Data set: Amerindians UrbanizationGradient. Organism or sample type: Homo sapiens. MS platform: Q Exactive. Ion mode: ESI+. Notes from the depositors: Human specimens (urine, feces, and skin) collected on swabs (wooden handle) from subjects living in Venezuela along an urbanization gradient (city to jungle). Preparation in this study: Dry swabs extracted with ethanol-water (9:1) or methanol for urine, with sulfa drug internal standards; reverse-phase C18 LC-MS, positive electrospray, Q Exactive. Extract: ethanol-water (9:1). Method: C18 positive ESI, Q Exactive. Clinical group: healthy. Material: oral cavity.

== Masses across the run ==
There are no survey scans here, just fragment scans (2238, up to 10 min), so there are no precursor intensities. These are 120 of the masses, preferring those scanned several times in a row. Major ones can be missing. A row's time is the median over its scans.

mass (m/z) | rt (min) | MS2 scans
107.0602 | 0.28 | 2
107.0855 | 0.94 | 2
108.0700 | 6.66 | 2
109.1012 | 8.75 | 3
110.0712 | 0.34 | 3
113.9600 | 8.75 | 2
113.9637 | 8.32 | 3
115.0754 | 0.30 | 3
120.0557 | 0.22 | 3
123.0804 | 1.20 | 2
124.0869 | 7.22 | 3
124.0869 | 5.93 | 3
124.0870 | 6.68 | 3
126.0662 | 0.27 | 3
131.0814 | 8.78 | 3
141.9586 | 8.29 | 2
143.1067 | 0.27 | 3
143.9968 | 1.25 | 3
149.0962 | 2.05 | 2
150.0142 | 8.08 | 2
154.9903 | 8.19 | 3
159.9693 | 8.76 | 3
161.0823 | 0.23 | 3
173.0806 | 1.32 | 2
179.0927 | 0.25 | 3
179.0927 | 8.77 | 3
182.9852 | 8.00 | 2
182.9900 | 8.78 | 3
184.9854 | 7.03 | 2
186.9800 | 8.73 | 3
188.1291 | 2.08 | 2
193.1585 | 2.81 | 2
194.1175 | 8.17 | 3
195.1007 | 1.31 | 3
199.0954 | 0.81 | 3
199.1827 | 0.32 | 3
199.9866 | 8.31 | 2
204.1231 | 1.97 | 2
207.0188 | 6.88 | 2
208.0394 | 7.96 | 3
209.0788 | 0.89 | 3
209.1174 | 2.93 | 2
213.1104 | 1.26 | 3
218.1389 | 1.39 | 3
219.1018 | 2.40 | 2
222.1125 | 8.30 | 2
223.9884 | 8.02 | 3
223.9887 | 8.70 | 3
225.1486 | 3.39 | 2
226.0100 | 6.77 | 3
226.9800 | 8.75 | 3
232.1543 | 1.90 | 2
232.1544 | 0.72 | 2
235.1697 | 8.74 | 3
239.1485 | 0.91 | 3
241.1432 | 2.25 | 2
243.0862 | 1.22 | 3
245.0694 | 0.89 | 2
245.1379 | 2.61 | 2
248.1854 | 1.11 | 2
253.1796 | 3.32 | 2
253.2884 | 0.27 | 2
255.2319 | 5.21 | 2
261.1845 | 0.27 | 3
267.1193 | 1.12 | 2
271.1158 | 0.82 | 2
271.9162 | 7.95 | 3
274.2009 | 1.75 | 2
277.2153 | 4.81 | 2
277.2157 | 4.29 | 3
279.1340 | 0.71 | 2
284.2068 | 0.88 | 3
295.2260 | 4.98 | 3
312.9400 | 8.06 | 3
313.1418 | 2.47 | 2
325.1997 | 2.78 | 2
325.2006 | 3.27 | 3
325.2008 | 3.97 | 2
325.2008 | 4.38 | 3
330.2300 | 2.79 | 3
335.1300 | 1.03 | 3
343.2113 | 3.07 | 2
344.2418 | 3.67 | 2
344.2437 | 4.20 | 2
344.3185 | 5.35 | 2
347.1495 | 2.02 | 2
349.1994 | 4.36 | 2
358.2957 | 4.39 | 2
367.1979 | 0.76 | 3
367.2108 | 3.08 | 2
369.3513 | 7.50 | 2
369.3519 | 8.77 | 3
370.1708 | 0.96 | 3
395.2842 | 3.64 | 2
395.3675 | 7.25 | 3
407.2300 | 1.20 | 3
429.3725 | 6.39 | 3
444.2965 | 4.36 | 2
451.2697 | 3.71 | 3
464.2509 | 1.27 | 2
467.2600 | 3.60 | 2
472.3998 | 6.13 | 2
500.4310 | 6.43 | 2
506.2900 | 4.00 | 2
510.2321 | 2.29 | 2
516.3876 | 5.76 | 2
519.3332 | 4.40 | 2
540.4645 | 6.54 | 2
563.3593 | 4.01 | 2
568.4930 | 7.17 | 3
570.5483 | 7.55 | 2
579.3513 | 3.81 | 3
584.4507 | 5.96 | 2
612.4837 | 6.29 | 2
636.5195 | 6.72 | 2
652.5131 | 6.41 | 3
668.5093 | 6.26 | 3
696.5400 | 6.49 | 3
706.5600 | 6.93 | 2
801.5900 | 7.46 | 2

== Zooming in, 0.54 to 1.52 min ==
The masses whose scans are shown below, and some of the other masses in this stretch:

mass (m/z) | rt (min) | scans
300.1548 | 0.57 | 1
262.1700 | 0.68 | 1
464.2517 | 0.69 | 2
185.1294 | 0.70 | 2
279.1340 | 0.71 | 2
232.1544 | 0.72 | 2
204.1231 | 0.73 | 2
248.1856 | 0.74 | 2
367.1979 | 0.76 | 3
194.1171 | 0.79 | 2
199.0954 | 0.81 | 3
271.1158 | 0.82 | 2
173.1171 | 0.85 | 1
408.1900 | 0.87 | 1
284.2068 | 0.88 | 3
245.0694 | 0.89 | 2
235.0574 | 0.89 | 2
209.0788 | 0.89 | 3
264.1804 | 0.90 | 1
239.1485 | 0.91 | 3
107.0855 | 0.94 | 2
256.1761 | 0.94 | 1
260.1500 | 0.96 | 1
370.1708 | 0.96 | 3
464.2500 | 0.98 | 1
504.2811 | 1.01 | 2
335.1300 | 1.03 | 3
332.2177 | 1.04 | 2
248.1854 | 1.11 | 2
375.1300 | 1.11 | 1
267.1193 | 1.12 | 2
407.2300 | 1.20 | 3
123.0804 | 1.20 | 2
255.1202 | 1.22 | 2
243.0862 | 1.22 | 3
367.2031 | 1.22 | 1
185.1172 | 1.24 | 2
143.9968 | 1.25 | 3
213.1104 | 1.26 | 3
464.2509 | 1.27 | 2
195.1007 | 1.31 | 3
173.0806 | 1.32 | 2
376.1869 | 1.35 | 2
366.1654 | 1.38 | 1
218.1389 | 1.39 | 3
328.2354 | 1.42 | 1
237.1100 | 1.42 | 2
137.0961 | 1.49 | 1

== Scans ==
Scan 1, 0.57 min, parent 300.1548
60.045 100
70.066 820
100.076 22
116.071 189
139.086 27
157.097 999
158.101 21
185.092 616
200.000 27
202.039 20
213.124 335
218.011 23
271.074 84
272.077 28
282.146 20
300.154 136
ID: [M+H]+ of C13H21N3O5; probably Ser-Pro-Pro, NC(CO)C(=O)N1CCCC1C(=O)N1CCCC1C(=O)O or a near isomer. Likely class: Polypeptides.
Assigned peaks: 60.045 = C2H6NO+; 70.066 = C4H8N+; 116.071 = C5H10NO2+; 157.097 = C7H13N2O2+; 185.092 = C8H13N2O3+; 213.124 = C10H17N2O3+ (loss of C3H5NO2); 300.154 = precursor

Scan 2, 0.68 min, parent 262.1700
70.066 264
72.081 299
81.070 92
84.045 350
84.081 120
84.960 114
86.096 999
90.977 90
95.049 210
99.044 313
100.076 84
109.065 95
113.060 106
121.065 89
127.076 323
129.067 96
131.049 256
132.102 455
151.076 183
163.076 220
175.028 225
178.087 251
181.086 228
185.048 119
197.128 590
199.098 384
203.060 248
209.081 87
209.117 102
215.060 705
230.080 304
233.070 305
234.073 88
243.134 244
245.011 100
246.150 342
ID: Small ions: 100.076 C5H10NO+, 86.096 C5H12N+, 84.081 C5H10N+, 84.045 C4H6NO+, 81.070 C6H9+, 72.081 C4H10N+, 70.066 C4H8N+. Often a marker: 86.096 (leucine or isoleucine immonium), 84.045 (glutamate or glutamine fragment), 70.066 (proline immonium); isomers are possible. Formula: undetermined. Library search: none.

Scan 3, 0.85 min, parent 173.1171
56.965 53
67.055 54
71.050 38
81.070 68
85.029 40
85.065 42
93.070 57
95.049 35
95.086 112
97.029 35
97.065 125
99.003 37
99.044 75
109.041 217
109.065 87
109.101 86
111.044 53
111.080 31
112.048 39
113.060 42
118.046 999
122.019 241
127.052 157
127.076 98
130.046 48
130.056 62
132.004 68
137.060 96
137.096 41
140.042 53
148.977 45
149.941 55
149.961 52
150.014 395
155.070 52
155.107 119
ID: Likely formula C9H16O3 ([M+H]+, ion C9H17O3+). Some main peaks are unassigned, so the spectrum may be mixed.

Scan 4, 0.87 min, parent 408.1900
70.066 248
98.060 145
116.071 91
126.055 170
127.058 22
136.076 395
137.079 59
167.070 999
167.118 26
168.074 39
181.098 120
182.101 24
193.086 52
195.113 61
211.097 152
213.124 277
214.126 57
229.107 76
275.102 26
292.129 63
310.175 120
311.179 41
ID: Small ions: 126.055 C6H8NO2+, 116.071 C5H10NO2+, 98.060 C5H8NO+, 70.066 C4H8N+. Often a marker: 70.066 (proline immonium); isomers are possible. Formula: undetermined. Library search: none.

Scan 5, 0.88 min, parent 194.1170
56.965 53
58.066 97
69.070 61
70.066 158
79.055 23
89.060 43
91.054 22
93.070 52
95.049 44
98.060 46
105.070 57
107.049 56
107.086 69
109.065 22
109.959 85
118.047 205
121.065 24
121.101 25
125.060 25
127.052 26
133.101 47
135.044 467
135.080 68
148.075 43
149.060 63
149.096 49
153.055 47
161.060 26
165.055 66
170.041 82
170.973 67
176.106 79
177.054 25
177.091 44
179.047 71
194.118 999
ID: Likely formula C11H15NO2 ([M+H]+, ion C11H16NO2+).
Assigned peaks: 58.066 = C3H8N+; 69.070 = C5H9+; 70.066 = C4H8N+; 79.055 = C6H7+; 91.054 = C7H7+; 93.070 = C7H9+; 95.049 = C6H7O+ (loss of C5H9NO); 98.060 = C5H8NO+ (loss of C6H8O); 105.070 = C8H9+ (loss of C3H7NO2); 107.049 = C7H7O+ (loss of C4H9NO); 107.086 = C8H11+ (loss of C3H5NO2); 109.065 = C7H9O+ (loss of C4H7NO); 121.065 = C8H9O+ (loss of C3H7NO); 125.060 = C7H9O2+ (loss of C4H7N); 135.044 = C8H7O2+ (loss of C3H9N); 135.080 = C9H11O+ (loss of C2H5NO); 148.075 = C9H10NO+ (loss of C2H6O); 149.060 = C9H9O2+ (loss of C2H7N); 149.096 = C10H13O+ (loss of CH3NO); 176.106 = C11H14NO+ (loss of H2O); 177.091 = C11H13O2+ (loss of NH3); 194.118 = precursor

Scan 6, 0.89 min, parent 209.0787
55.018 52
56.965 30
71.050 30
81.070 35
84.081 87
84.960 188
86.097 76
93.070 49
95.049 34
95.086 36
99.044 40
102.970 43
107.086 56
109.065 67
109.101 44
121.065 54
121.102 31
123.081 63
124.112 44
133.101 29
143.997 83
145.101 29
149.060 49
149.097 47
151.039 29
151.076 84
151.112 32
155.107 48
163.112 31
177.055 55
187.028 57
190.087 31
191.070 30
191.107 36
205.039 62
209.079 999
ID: Small ions: 109.101 C8H13+, 109.065 C7H9O+, 107.086 C8H11+, 99.044 C5H7O2+, 95.086 C7H11+, 95.049 C6H7O+, 93.070 C7H9+, 81.070 C6H9+, 71.050 C4H7O+, 55.018 C3H3O+. Formula: undetermined. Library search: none.

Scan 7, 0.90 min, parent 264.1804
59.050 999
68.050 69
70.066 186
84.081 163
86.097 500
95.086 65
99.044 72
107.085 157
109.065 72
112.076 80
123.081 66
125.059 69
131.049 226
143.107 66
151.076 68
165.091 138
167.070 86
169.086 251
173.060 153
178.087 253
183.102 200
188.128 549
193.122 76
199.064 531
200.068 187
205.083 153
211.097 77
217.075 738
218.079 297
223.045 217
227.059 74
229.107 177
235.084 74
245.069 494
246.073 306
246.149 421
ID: Ion formula probably C12H26NO5+.

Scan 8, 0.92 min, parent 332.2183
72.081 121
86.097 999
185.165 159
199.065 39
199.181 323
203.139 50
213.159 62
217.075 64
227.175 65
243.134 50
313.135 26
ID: Likely formula C15H29N3O5 ([M+H]+, ion C15H30N3O5+). Likely class: Polypeptides.
Assigned peaks: 72.081 = C4H10N+; 86.097 = C5H12N+; 185.165 = C10H21N2O+; 199.181 = C11H23N2O+; 203.139 = C9H19N2O3+; 227.175 = C12H23N2O2+; 243.134 = C11H19N2O4+ (loss of C4H11NO)
Structure candidates for C15H29N3O5 [M+H]+, most likely first: Ile-Ile-Ser, CCC(C)C(N)C(=O)NC(C(=O)NC(CO)C(=O)O)C(C)CC, p=0.09; Ile-Leu-Ser, CCC(C)C(N)C(=O)NC(CC(C)C)C(=O)NC(CO)C(=O)O, p=0.08; Leu-Ile-Ser, CCC(C)C(NC(=O)C(N)CC(C)C)C(=O)NC(CO)C(=O)O, p=0.07; Leu-Leu-Ser, CC(C)CC(N)C(=O)NC(CC(C)C)C(=O)NC(CO)C(=O)O, p=0.05; not listed, p=0.71

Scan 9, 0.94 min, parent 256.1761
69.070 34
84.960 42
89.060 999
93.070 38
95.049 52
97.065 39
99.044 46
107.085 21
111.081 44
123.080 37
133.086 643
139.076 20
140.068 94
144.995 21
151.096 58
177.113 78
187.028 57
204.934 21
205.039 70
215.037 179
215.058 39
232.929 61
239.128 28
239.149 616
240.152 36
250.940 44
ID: [M+NH4]+ of C10H22O6; best candidate, uncertain: pentaethylene glycol, OCCOCCOCCOCCOCCO.
Assigned peaks: 89.060 = C4H9O2+; 95.049 = C6H7O+; 99.044 = C5H7O2+; 111.081 = C7H11O+; 151.096 = C6H15O4+; 177.113 = C8H17O4+; 239.149 = C10H23O6+ (loss of NH3)
Structure candidates for C10H22O6 [M+NH4]+, most likely first: pentaethylene glycol, OCCOCCOCCOCCOCCO, p=0.62; not listed, p=0.38

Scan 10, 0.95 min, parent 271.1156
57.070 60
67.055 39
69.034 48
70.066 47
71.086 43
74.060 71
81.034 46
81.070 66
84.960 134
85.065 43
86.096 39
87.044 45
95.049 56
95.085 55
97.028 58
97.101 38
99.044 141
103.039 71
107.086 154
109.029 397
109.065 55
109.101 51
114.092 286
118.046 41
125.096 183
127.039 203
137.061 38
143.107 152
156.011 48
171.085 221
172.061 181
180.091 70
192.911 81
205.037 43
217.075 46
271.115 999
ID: Small ions: 143.107 C8H15O2+, 114.092 C6H12NO+, 109.101 C8H13+, 109.065 C7H9O+, 107.086 C8H11+, 103.039 C4H7O3+, 99.044 C5H7O2+, 97.101 C7H13+, 95.085 C7H11+, 87.044 C4H7O2+, 86.096 C5H12N+, 81.070 C6H9+, 81.034 C5H5O+, 74.060 C3H8NO+, 71.086 C5H11+, 70.066 C4H8N+, 69.034 C4H5O+, 67.055 C5H7+, 57.070 C4H9+. Formula: undetermined. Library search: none.

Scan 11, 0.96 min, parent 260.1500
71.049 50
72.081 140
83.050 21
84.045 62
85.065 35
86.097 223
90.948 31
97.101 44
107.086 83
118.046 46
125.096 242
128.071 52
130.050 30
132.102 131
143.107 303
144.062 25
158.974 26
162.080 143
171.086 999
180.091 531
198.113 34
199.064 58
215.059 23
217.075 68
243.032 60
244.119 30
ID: Ion formula probably C12H22NO5+. The call may need more than this one scan. Some main peaks are unassigned, so the spectrum may be mixed.

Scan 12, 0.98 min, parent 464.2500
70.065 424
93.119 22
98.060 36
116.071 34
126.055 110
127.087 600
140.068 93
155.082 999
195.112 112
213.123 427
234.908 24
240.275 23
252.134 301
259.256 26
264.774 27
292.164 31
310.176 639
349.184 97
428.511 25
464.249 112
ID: [M+H]+ of C22H33N5O6; probably NCC(=O)N1CCCC1C(=O)N1CCCC1C(=O)N1CCCC1C(=O)N1CCCC1C(=O)O or a near isomer. Likely class: Polypeptides.
Assigned peaks: 70.065 = C4H8N+; 126.055 = C6H8NO2+; 127.087 = C6H11N2O+; 155.082 = C7H11N2O2+; 195.112 = C10H15N2O2+; 213.123 = C10H17N2O3+; 252.134 = C12H18N3O3+; 310.176 = C15H24N3O4+; 464.249 = precursor

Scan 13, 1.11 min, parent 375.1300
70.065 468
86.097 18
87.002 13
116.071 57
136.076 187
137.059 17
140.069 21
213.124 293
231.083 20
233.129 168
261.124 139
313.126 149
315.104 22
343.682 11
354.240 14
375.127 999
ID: Formula candidates: C17H19N4O6+, score 0.66. The first would be C17H18N4O6 as [M+H]+. If C17H19N4O6+: peaks explained: 261.124 C14H17N2O3+, 233.129 C13H17N2O2+, 136.076 C8H10NO+, 116.071 C5H10NO2+, 70.065 C4H8N+. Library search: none.

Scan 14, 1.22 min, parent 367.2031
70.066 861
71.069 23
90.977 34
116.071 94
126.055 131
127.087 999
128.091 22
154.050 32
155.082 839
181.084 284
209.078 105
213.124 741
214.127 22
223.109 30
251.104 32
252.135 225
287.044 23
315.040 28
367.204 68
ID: Small ions: 126.055 C6H8NO2+, 116.071 C5H10NO2+, 70.066 C4H8N+. Often a marker: 70.066 (proline immonium); isomers are possible. Formula: undetermined. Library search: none.

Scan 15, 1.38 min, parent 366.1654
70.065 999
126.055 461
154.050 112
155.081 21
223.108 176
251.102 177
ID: Likely formula C17H23N3O6 ([M+H]+, ion C17H24N3O6+).
Assigned peaks: 70.065 = C4H8N+; 126.055 = C6H8NO2+; 154.050 = C7H8NO3+; 223.108 = C11H15N2O3+; 251.102 = C12H15N2O4+

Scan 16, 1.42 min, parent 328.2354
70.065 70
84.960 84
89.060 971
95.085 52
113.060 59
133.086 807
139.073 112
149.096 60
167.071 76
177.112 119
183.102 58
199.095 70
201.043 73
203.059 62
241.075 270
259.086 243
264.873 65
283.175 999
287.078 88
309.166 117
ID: [M+NH4]+ of C14H30O7; best candidate, uncertain: CCOCCOCCOCCOCCOCCOCCO. Likely class: Organooxygen compounds.
Assigned peaks: 89.060 = C4H9O2+; 95.085 = C7H11+; 113.060 = C6H9O2+; 149.096 = C10H13O+; 167.071 = C9H11O3+; 177.112 = C8H17O4+; 283.175 = C12H27O7+ (loss of C2H7N)
Structure candidates for C14H30O7 [M+NH4]+, most likely first: CCOCCOCCOCCOCCOCCOCCO, p=0.59; not listed, p=0.41

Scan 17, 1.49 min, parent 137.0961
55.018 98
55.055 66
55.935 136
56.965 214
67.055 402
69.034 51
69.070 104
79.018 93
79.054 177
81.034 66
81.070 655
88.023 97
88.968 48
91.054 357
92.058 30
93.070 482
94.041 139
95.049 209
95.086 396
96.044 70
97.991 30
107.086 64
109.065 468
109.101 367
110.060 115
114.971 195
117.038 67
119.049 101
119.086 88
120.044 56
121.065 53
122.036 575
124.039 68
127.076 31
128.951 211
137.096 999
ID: Ion formula C9H13O+; adduct and structure open. This scan alone may not settle the call.
Assigned peaks: 55.018 = C3H3O+ (loss of C6H10); 55.055 = C4H7+ (loss of C5H6O); 67.055 = C5H7+ (loss of C4H6O); 69.034 = C4H5O+ (loss of C5H8); 69.070 = C5H9+ (loss of C4H4O); 79.018 = C5H3O+ (loss of C4H10); 79.054 = C6H7+ (loss of C3H6O); 81.034 = C5H5O+ (loss of C4H8); 81.070 = C6H9+ (loss of C3H4O); 91.054 = C7H7+ (loss of C2H6O); 93.070 = C7H9+ (loss of C2H4O); 94.041 = C6H6O+•; 95.049 = C6H7O+ (loss of C3H6); 95.086 = C7H11+ (loss of C2H2O); 107.086 = C8H11+ (loss of CH2O); 109.065 = C7H9O+ (loss of C2H4); 109.101 = C8H13+ (loss of CO); 119.086 = C9H11+ (loss of H2O); 121.065 = C8H9O+ (loss of CH4); 137.096 = precursor

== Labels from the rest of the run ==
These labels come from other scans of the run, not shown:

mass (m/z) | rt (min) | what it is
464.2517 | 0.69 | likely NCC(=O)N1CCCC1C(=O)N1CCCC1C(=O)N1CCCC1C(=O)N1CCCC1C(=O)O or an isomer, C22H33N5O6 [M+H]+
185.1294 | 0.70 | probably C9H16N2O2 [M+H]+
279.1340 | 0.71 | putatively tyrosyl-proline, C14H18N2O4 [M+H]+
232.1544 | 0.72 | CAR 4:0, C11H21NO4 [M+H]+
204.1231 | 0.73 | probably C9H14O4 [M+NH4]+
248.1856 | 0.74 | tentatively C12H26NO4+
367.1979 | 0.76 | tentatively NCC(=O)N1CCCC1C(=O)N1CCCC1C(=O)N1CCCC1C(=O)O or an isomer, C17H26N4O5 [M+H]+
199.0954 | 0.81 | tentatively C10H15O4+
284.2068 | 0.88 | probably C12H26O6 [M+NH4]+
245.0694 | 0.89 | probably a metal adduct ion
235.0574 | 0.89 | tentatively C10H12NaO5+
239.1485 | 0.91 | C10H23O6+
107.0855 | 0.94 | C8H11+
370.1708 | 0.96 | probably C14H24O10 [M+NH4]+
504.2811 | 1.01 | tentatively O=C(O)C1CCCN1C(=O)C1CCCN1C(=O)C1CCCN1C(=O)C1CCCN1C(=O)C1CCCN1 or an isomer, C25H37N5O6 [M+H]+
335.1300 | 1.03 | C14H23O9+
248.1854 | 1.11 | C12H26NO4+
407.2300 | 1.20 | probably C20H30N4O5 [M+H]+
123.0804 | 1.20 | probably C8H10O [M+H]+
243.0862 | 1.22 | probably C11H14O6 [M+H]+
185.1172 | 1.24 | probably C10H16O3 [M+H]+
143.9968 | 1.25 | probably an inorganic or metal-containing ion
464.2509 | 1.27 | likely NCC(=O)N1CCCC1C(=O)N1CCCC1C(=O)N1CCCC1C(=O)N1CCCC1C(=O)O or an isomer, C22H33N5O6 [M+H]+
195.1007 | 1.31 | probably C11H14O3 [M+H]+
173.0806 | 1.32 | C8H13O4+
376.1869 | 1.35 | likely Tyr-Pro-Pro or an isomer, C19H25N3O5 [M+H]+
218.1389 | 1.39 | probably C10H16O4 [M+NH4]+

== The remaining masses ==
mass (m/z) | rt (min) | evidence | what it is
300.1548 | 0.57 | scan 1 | likely Ser-Pro-Pro or an isomer, C13H21N3O5 [M+H]+
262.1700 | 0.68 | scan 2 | unassigned
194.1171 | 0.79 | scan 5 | probably C11H15NO2 [M+H]+
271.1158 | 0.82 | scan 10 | unassigned
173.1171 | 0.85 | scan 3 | probably C9H16O3 [M+H]+ (the spectrum may be mixed)
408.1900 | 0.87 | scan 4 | unassigned
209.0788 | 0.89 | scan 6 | unassigned
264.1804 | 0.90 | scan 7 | tentatively C12H26NO5+
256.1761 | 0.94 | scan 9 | tentatively pentaethylene glycol, C10H22O6 [M+NH4]+, usually a lab contaminant
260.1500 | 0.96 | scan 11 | tentatively C12H22NO5+ (the spectrum may be mixed)
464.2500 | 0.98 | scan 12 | likely NCC(=O)N1CCCC1C(=O)N1CCCC1C(=O)N1CCCC1C(=O)N1CCCC1C(=O)O or an isomer, C22H33N5O6 [M+H]+
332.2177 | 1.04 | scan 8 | probably C15H29N3O5 [M+H]+
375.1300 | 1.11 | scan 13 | unassigned
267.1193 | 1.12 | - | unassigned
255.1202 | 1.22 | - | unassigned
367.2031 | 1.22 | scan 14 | unassigned
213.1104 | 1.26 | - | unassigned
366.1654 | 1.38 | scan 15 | probably C17H23N3O6 [M+H]+
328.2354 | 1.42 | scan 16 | tentatively CCOCCOCCOCCOCCOCCOCCO, C14H30O7 [M+NH4]+, usually a lab contaminant
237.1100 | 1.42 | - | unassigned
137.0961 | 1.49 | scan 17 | probably C9H13O+